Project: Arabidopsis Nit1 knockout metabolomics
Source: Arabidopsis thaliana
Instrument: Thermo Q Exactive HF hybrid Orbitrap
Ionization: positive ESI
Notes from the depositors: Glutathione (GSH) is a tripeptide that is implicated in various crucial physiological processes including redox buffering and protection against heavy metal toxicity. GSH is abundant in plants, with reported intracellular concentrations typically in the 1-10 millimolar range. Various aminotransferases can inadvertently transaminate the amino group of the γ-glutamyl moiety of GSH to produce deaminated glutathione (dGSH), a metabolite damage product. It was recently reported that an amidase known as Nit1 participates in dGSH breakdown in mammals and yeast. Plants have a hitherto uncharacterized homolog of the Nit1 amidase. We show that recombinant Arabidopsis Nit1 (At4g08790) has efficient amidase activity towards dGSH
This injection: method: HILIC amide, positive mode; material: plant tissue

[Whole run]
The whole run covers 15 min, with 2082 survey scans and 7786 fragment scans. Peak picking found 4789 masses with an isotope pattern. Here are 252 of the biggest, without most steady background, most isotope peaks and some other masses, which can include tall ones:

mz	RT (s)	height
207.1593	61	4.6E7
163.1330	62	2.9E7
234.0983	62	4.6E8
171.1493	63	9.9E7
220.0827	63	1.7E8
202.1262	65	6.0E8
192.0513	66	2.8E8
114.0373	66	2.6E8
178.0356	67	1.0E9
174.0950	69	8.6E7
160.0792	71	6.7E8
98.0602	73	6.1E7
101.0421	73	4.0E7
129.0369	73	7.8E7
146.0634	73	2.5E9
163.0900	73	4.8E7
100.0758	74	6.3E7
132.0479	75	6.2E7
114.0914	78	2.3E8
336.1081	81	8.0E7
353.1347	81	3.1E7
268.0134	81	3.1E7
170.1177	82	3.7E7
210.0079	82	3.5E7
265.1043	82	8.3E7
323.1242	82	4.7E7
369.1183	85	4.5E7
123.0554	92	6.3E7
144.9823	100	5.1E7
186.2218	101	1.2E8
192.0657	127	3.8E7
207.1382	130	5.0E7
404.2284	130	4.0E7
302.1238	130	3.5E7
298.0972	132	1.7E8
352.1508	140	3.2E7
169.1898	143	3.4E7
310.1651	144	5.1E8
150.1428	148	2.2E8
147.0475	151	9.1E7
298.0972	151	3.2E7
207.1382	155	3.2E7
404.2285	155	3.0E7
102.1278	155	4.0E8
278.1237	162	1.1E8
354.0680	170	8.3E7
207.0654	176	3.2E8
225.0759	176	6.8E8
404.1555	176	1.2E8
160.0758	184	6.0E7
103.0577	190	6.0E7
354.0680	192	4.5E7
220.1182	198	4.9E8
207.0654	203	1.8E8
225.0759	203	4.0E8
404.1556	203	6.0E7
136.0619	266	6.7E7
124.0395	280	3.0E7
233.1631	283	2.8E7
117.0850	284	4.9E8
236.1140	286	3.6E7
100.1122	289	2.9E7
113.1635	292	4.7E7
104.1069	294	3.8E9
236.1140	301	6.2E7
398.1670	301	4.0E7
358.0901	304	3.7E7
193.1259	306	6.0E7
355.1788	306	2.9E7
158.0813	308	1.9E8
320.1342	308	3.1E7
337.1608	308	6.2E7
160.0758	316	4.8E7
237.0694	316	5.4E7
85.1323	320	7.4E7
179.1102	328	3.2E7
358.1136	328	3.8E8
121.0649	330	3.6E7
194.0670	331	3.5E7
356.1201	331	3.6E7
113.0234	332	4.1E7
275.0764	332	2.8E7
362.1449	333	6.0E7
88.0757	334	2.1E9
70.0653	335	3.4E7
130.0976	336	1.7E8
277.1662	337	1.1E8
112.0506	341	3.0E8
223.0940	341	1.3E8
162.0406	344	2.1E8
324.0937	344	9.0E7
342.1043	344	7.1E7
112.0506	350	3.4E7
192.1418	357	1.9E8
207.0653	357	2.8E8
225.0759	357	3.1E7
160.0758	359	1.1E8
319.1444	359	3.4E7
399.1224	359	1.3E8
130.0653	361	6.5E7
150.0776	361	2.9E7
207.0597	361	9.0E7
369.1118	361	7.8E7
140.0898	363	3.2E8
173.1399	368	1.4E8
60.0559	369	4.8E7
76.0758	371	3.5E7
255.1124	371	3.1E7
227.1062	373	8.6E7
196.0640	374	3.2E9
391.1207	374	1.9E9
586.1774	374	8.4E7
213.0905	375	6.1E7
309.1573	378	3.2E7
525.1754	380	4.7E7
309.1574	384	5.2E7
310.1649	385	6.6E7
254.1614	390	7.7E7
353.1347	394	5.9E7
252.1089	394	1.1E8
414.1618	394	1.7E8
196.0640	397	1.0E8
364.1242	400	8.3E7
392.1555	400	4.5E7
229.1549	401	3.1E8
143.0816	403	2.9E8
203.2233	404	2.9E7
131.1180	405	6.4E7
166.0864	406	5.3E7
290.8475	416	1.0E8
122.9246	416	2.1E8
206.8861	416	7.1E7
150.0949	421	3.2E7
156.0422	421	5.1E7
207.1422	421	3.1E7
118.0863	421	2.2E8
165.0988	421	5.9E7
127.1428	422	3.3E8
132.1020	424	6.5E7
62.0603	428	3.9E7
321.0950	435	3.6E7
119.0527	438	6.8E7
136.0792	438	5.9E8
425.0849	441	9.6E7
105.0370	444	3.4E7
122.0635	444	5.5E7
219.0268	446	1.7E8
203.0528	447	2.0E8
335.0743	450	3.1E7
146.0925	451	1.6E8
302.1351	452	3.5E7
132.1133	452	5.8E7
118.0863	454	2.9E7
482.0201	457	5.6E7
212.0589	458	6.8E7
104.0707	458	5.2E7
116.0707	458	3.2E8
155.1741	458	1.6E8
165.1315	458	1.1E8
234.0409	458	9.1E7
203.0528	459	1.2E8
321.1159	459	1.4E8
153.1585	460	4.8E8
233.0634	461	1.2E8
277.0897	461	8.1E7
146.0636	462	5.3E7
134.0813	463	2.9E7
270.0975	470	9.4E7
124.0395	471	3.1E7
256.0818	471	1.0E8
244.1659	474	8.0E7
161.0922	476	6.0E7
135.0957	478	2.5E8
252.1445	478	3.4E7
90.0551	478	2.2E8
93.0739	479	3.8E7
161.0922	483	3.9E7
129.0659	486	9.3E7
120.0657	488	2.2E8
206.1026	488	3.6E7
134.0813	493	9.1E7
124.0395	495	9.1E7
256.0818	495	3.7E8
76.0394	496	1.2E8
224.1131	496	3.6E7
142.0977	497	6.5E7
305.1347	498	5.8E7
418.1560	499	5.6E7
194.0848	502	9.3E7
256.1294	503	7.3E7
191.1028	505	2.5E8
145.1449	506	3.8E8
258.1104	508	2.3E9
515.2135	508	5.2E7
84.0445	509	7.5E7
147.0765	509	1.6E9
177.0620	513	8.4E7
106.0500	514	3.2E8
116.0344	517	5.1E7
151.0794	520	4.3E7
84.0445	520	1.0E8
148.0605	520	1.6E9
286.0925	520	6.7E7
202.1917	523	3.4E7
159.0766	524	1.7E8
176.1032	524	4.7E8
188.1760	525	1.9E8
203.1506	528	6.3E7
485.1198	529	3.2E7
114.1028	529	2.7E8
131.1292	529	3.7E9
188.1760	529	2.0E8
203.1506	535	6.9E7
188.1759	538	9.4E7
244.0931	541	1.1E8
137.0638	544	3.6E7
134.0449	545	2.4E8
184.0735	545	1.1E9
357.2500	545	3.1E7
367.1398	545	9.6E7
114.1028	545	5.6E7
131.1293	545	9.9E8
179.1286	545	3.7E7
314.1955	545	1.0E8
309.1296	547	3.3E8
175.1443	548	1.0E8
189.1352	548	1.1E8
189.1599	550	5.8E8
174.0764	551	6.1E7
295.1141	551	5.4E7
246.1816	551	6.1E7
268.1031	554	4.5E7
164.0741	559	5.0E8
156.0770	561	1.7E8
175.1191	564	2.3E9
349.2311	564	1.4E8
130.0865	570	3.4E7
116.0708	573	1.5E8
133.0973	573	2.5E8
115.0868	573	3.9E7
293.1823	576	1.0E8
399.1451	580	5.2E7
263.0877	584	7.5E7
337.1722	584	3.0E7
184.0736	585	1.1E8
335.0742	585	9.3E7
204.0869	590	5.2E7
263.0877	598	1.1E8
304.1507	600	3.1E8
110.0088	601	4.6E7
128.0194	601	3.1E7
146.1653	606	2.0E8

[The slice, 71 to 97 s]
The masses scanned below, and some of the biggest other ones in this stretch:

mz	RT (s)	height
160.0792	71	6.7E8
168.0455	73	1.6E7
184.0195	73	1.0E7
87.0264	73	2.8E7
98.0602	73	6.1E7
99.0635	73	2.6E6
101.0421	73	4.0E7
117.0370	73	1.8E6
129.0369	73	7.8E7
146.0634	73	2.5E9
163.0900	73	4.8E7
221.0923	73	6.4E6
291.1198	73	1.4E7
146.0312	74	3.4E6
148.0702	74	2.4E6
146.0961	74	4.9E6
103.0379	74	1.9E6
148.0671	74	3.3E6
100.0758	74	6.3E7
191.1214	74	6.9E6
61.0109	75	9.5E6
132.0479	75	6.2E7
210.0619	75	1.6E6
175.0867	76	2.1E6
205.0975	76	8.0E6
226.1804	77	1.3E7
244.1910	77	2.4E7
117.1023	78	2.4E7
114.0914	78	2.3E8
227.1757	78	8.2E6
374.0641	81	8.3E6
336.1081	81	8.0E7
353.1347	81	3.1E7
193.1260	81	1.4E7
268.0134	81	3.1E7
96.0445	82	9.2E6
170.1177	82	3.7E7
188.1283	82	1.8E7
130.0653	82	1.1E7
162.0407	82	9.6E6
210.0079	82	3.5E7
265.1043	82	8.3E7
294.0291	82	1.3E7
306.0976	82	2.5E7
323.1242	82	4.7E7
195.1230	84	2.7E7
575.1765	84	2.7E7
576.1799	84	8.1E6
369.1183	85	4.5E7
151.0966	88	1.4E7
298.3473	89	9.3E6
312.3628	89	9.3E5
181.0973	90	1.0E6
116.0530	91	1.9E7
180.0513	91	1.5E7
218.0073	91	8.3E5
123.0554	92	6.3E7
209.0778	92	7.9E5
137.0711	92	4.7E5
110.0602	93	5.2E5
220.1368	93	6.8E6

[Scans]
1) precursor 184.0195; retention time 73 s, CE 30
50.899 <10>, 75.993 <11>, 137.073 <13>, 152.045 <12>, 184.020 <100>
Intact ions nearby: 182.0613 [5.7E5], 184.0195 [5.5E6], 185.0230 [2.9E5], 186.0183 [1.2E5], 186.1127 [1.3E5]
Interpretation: Composition C6H11KNOS+; not identified further. Another ion of the same compound would help confirm this.

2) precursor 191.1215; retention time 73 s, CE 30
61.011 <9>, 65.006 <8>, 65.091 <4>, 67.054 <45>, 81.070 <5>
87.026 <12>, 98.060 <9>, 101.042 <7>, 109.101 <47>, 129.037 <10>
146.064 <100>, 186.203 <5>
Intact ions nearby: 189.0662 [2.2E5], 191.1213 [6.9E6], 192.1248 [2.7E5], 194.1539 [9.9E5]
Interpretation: Composition C8H19N2OS+; not identified further. Another ion of the same compound would help confirm this.
Assigned peaks:
61.011 C2H5S+
65.006 CH5OS+
67.054 C5H7+
81.070 C6H9+
87.026 C4H7S+
98.060 C5H8NO+
101.042 C5H9S+
109.101 C8H13+
146.064 C6H12NOS+

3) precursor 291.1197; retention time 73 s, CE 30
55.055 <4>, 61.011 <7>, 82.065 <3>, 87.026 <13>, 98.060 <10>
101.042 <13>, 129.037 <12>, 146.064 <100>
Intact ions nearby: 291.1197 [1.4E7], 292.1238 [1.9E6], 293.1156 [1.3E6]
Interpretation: Appears at about the same time as scan 1, and together they fit one molecule, C6H11NOS, as [M+K]+ there and [2M+H]+ here. That would make the ion C12H23N2O2S2+.
Assigned peaks:
61.011 C2H5S+
87.026 C4H7S+
98.060 C5H8NO+
101.042 C5H9S+
129.037 C6H9OS+
146.064 C6H12NOS+

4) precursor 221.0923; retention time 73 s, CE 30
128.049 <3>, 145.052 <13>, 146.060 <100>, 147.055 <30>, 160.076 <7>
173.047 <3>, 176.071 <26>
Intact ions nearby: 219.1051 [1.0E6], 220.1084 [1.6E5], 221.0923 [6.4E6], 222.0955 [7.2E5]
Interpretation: [M+H]+ of C11H12N2O3; best candidate, uncertain: 2-(1-methoxy-2-oxo-3H-indol-3-yl)acetamide, CON1C(=O)C(CC(N)=O)c2ccccc21.
Structure candidates for C11H12N2O3 [M+H]+, most likely first:
2-(1-methoxy-2-oxo-3H-indol-3-yl)acetamide, CON1C(=O)C(CC(N)=O)c2ccccc21: 0.56
not listed: 0.44
Assigned peaks:
145.052 C9H7NO+•
146.060 C9H8NO+
147.055 C8H7N2O+
160.076 C10H10NO+
176.071 C10H10NO2+

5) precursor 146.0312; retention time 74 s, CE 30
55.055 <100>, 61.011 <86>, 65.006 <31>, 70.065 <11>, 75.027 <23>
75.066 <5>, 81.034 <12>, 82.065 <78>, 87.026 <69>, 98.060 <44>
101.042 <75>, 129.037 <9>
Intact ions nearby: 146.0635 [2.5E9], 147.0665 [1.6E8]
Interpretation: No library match. No formula scored well. Low-mass fragments fit 81.034 C5H5O+. The spectrum may be mixed.

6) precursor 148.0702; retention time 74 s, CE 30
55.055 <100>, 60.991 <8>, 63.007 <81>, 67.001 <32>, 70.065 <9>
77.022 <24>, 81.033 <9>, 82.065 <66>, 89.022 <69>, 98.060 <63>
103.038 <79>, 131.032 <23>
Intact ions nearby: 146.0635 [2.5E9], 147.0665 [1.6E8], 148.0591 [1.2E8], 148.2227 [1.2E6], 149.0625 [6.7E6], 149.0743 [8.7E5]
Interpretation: Ion formula probably C6H12NOS+. What was isolated is the M+2 isotope of that ion. The spectrum may be mixed.

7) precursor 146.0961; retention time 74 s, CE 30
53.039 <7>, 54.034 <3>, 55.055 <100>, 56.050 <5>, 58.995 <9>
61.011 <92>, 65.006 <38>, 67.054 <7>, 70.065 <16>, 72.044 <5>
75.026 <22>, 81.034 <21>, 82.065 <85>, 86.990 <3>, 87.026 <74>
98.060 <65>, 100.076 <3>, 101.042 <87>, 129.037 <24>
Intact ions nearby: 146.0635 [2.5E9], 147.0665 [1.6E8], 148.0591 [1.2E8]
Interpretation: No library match. No formula scored well. Low-mass fragments fit 70.065 C4H8N+, 67.054 C5H7+, 55.055 C4H7+, 53.039 C4H5+. The spectrum may be mixed.

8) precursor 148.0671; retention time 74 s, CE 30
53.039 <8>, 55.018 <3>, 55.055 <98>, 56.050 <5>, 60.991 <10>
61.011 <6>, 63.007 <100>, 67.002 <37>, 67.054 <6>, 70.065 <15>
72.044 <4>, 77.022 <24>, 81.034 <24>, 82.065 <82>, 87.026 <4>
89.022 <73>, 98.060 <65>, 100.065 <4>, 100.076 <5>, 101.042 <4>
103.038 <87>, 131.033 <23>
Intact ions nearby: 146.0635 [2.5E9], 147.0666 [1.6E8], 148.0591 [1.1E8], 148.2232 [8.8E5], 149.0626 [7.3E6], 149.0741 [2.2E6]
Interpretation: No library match. No formula scored well. Low-mass fragments fit 70.065 C4H8N+. The spectrum may be mixed.

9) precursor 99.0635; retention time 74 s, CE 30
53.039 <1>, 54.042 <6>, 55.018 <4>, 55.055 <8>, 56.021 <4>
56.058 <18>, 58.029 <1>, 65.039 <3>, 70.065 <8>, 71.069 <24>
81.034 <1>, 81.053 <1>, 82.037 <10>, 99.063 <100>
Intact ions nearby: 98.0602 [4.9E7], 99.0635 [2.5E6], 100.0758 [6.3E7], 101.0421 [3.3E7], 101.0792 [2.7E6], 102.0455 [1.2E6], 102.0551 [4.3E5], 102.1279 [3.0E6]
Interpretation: Composition C5H8NO+; not identified further. What was isolated is the M+1 isotope of that ion.

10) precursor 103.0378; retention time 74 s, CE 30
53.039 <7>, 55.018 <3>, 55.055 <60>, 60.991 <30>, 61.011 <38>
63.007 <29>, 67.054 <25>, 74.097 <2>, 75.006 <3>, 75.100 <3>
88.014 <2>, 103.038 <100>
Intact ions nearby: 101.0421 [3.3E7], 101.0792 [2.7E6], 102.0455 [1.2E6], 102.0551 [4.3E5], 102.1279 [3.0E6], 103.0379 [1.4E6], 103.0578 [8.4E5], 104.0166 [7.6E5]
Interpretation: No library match. No formula scored well. Losses from the precursor: C3H6 to 60.991. Low-mass fragments fit 55.055 C4H7+, 53.039 C4H5+.

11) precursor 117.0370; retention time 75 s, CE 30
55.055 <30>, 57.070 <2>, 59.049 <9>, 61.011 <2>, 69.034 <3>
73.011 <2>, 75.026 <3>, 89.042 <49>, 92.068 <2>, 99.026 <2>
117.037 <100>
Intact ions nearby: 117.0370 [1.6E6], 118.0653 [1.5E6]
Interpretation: Composition C5H9OS+; not identified further.
Assigned peaks:
55.055 C4H7+
59.049 C3H7O+
61.011 C2H5S+
69.034 C4H5O+
75.026 C3H7S+
89.042 C4H9S+
99.026 C5H7S+
117.037 C5H9OS+ precursor

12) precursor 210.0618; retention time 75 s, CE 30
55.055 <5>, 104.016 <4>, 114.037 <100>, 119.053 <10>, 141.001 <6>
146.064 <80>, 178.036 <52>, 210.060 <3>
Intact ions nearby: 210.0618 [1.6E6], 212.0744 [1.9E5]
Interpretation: Ion C7H16NO2S2+, likely [M+H]+ of C7H15NO2S2; structure open.
Assigned peaks:
55.055 C4H7+
114.037 C5H8NS+
119.053 C5H11OS+
146.064 C6H12NOS+
178.036 C6H12NOS2+
210.060 C7H16NO2S2+ precursor

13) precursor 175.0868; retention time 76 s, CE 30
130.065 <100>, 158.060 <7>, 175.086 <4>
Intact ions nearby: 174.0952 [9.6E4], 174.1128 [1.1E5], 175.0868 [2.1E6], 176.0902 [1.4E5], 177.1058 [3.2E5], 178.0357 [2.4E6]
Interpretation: Ion C10H11N2O+, likely [M+H]+ of C10H10N2O; structure open. Likely class: Indoles and derivatives.
Assigned peaks:
130.065 C9H8N+
158.060 C10H8NO+
175.086 C10H11N2O+ precursor

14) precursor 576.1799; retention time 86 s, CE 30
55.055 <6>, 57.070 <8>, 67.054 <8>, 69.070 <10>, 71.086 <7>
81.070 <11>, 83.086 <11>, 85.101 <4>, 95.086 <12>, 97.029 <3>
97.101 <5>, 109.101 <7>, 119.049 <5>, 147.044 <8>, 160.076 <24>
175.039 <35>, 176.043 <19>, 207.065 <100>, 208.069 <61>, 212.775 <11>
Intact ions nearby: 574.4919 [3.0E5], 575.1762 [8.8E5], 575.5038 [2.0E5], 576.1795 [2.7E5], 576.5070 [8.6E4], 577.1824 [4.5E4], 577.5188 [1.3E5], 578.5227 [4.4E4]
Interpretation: Composition C28H31O13+; not identified further. What was isolated is the M+1 isotope of that ion.

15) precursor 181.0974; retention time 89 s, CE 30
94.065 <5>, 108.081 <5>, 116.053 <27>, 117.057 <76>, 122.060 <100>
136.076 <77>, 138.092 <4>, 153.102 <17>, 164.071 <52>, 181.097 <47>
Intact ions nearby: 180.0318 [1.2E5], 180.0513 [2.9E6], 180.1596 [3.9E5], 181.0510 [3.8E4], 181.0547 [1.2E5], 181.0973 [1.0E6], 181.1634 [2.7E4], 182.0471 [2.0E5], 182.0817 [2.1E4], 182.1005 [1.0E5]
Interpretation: Composition C9H13N2O2+; not identified further.
Assigned peaks:
94.065 C6H8N+
108.081 C7H10N+
117.057 C8H7N+•
122.060 C7H8NO+
136.076 C8H10NO+
153.102 C8H13N2O+
164.071 C9H10NO2+
181.097 C9H13N2O2+ precursor

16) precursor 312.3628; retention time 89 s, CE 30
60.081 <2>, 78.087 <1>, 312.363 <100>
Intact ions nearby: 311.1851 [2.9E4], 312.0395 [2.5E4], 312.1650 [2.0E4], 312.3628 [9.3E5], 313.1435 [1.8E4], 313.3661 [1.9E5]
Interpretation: Ion formula probably C21H46N+. Likely class: Organonitrogen compounds.
Structure candidates for C21H46N [M]+, most likely first:
trimethyl(octadecyl)azanium, CCCCCCCCCCCCCCCCCC[N+](C)(C)C: 0.22
not listed: 0.78
Assigned peaks:
60.081 C3H10N+
312.363 C21H46N+ precursor

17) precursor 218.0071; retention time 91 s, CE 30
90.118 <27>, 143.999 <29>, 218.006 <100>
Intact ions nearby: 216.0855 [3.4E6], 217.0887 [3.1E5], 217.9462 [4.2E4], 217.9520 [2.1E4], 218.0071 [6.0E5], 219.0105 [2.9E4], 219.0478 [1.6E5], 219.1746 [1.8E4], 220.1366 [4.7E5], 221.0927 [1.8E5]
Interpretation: Composition C6H13KNOS2+; not identified further. Another ion of the same compound would help confirm this.

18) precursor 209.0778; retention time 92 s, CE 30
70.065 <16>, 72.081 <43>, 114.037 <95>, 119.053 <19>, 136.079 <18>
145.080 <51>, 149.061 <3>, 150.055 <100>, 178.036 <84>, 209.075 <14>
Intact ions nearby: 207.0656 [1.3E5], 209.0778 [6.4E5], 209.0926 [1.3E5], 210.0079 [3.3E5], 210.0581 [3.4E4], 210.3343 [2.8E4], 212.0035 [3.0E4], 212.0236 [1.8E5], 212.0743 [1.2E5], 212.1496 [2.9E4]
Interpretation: Ion C7H17N2OS2+, likely [M+H]+ of C7H16N2OS2; structure open. Likely class: Thioureas.
Assigned peaks:
70.065 C4H8N+
72.081 C4H10N+
114.037 C5H8NS+
119.053 C5H11OS+
136.079 C5H14NOS+
145.080 C6H13N2S+
178.036 C6H12NOS2+

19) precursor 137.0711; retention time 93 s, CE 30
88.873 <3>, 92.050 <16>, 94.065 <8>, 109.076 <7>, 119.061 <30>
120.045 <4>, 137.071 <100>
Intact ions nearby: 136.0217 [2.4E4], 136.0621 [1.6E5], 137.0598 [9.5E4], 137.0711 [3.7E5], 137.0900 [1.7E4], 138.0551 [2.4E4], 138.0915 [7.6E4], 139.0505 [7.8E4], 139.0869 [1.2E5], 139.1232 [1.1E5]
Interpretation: Composition C7H9N2O+; not identified further.
Assigned peaks:
92.050 C6H6N+
94.065 C6H8N+
109.076 C6H9N2+
119.061 C7H7N2+
120.045 C7H6NO+
137.071 C7H9N2O+ precursor

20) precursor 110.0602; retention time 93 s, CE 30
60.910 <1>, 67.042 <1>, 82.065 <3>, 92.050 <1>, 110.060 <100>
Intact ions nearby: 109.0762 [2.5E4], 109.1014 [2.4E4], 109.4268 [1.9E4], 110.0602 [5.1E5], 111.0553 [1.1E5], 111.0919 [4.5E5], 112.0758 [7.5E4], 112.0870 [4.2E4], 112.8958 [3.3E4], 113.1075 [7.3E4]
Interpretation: Ion C6H8NO+, likely [M+H]+ of C6H7NO; structure open.
Structure candidates for C6H7NO [M+H]+, most likely first:
3-Hydroxy-2-methylpyridine, Cc1ncccc1O: 0.16
6-Methyl-3-hydroxypyridine, Cc1ccc(O)cn1: 0.10
not listed: 0.74
Assigned peaks:
82.065 C5H8N+
92.050 C6H6N+
110.060 C6H8NO+ precursor

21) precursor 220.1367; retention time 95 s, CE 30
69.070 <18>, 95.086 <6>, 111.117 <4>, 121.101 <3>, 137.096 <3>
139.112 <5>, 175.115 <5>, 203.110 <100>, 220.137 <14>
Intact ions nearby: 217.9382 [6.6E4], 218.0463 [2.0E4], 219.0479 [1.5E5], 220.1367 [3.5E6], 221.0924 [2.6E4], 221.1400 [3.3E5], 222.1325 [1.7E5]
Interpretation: Composition C10H22NO2S+; not identified further.
Assigned peaks:
69.070 C5H9+
95.086 C7H11+
139.112 C9H15O+
175.115 C9H19OS+
203.110 C10H19O2S+
220.137 C10H22NO2S+ precursor

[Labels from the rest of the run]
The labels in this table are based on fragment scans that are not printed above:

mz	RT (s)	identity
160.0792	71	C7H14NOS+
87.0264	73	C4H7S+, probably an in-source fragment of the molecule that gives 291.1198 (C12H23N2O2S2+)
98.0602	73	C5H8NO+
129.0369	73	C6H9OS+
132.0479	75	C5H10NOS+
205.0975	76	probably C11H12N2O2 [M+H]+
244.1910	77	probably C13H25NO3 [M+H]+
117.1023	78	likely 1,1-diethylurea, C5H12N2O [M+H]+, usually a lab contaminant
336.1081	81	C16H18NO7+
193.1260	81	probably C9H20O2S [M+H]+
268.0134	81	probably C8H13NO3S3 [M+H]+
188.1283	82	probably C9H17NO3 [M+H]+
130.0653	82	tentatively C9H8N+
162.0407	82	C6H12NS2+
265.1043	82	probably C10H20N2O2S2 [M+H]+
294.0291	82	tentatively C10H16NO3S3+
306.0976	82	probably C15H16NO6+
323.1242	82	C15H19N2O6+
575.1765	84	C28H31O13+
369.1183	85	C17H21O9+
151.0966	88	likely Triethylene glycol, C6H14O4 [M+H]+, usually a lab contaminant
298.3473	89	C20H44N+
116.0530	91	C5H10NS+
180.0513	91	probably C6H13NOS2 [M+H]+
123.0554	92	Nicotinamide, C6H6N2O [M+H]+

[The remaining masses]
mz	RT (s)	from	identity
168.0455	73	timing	probably [M+Na]+ of the molecule that gives 184.0195 (C6H11NOS)
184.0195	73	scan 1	probably C6H11KNOS+, which with 146.0634, 168.0455, 163.0900 and 291.1198 fits [M+K]+ of C6H11NOS
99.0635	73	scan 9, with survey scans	probably an isotope peak of 98.0602
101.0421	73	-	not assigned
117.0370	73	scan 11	C5H9OS+
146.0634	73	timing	probably [M+H]+ of the molecule that gives 184.0195 (C6H11NOS)
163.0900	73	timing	probably [M+NH4]+ of the molecule that gives 184.0195 (C6H11NOS)
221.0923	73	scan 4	tentatively 2-(1-methoxy-2-oxo-3H-indol-3-yl)acetamide, C11H12N2O3 [M+H]+
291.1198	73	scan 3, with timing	probably [2M+H]+ of the molecule that gives 184.0195 (C6H11NOS)
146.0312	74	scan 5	not assigned
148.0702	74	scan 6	perhaps an isotope peak of C6H12NOS+
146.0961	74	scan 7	not assigned
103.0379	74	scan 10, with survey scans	probably an isotope peak of 101.0421
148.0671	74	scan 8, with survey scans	probably an isotope peak of 146.0634
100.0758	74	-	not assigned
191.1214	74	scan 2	probably C8H19N2OS+
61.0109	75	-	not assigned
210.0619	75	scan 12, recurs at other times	probably C7H15NO2S2 [M+H]+ (perhaps background, or a peak's tail)
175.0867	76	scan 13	probably C10H10N2O [M+H]+
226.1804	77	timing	probably [M+H-H2O]+ of the molecule that gives 244.1910 (C13H25NO3)
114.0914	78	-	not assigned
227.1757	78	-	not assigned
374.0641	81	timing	probably [M+K]+ of the molecule that gives 336.1081 (C16H17NO7)
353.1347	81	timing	probably [M+NH4]+ of the molecule that gives 336.1081 (C16H17NO7)
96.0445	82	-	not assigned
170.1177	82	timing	probably [M+H-H2O]+ of the molecule that gives 188.1283 (C9H17NO3)
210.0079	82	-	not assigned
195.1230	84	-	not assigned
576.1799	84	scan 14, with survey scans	probably an isotope peak of 575.1765
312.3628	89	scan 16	tentatively C21H46N+
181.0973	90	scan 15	C9H13N2O2+
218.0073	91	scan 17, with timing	probably [M+K]+ of the molecule that gives 180.0513 (C6H13NOS2)
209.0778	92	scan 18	probably C7H16N2OS2 [M+H]+
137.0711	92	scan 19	C7H9N2O+
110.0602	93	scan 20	probably C6H7NO [M+H]+
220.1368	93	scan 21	C10H22NO2S+

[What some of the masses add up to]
- At 73 s, 5 masses probably come from one molecule, C6H11NOS: 184.0195 [M+K]+, 146.0634 [M+H]+, 168.0455 [M+Na]+, 163.0900 [M+NH4]+ and 291.1198 [2M+H]+.
- At 77 s, 2 masses probably come from one molecule, C13H25NO3: 244.1910 [M+H]+ and 226.1804 [M+H-H2O]+.
- At 81 s, 3 masses probably come from one molecule, C16H17NO7: 336.1081 [M+H]+, 353.1347 [M+NH4]+ and 374.0641 [M+K]+.
- At 82 s, 2 masses probably come from one molecule, C9H17NO3: 188.1283 [M+H]+ and 170.1177 [M+H-H2O]+.
- At 91 s, 2 masses probably come from one molecule, C6H13NOS2: 180.0513 [M+H]+ and 218.0073 [M+K]+.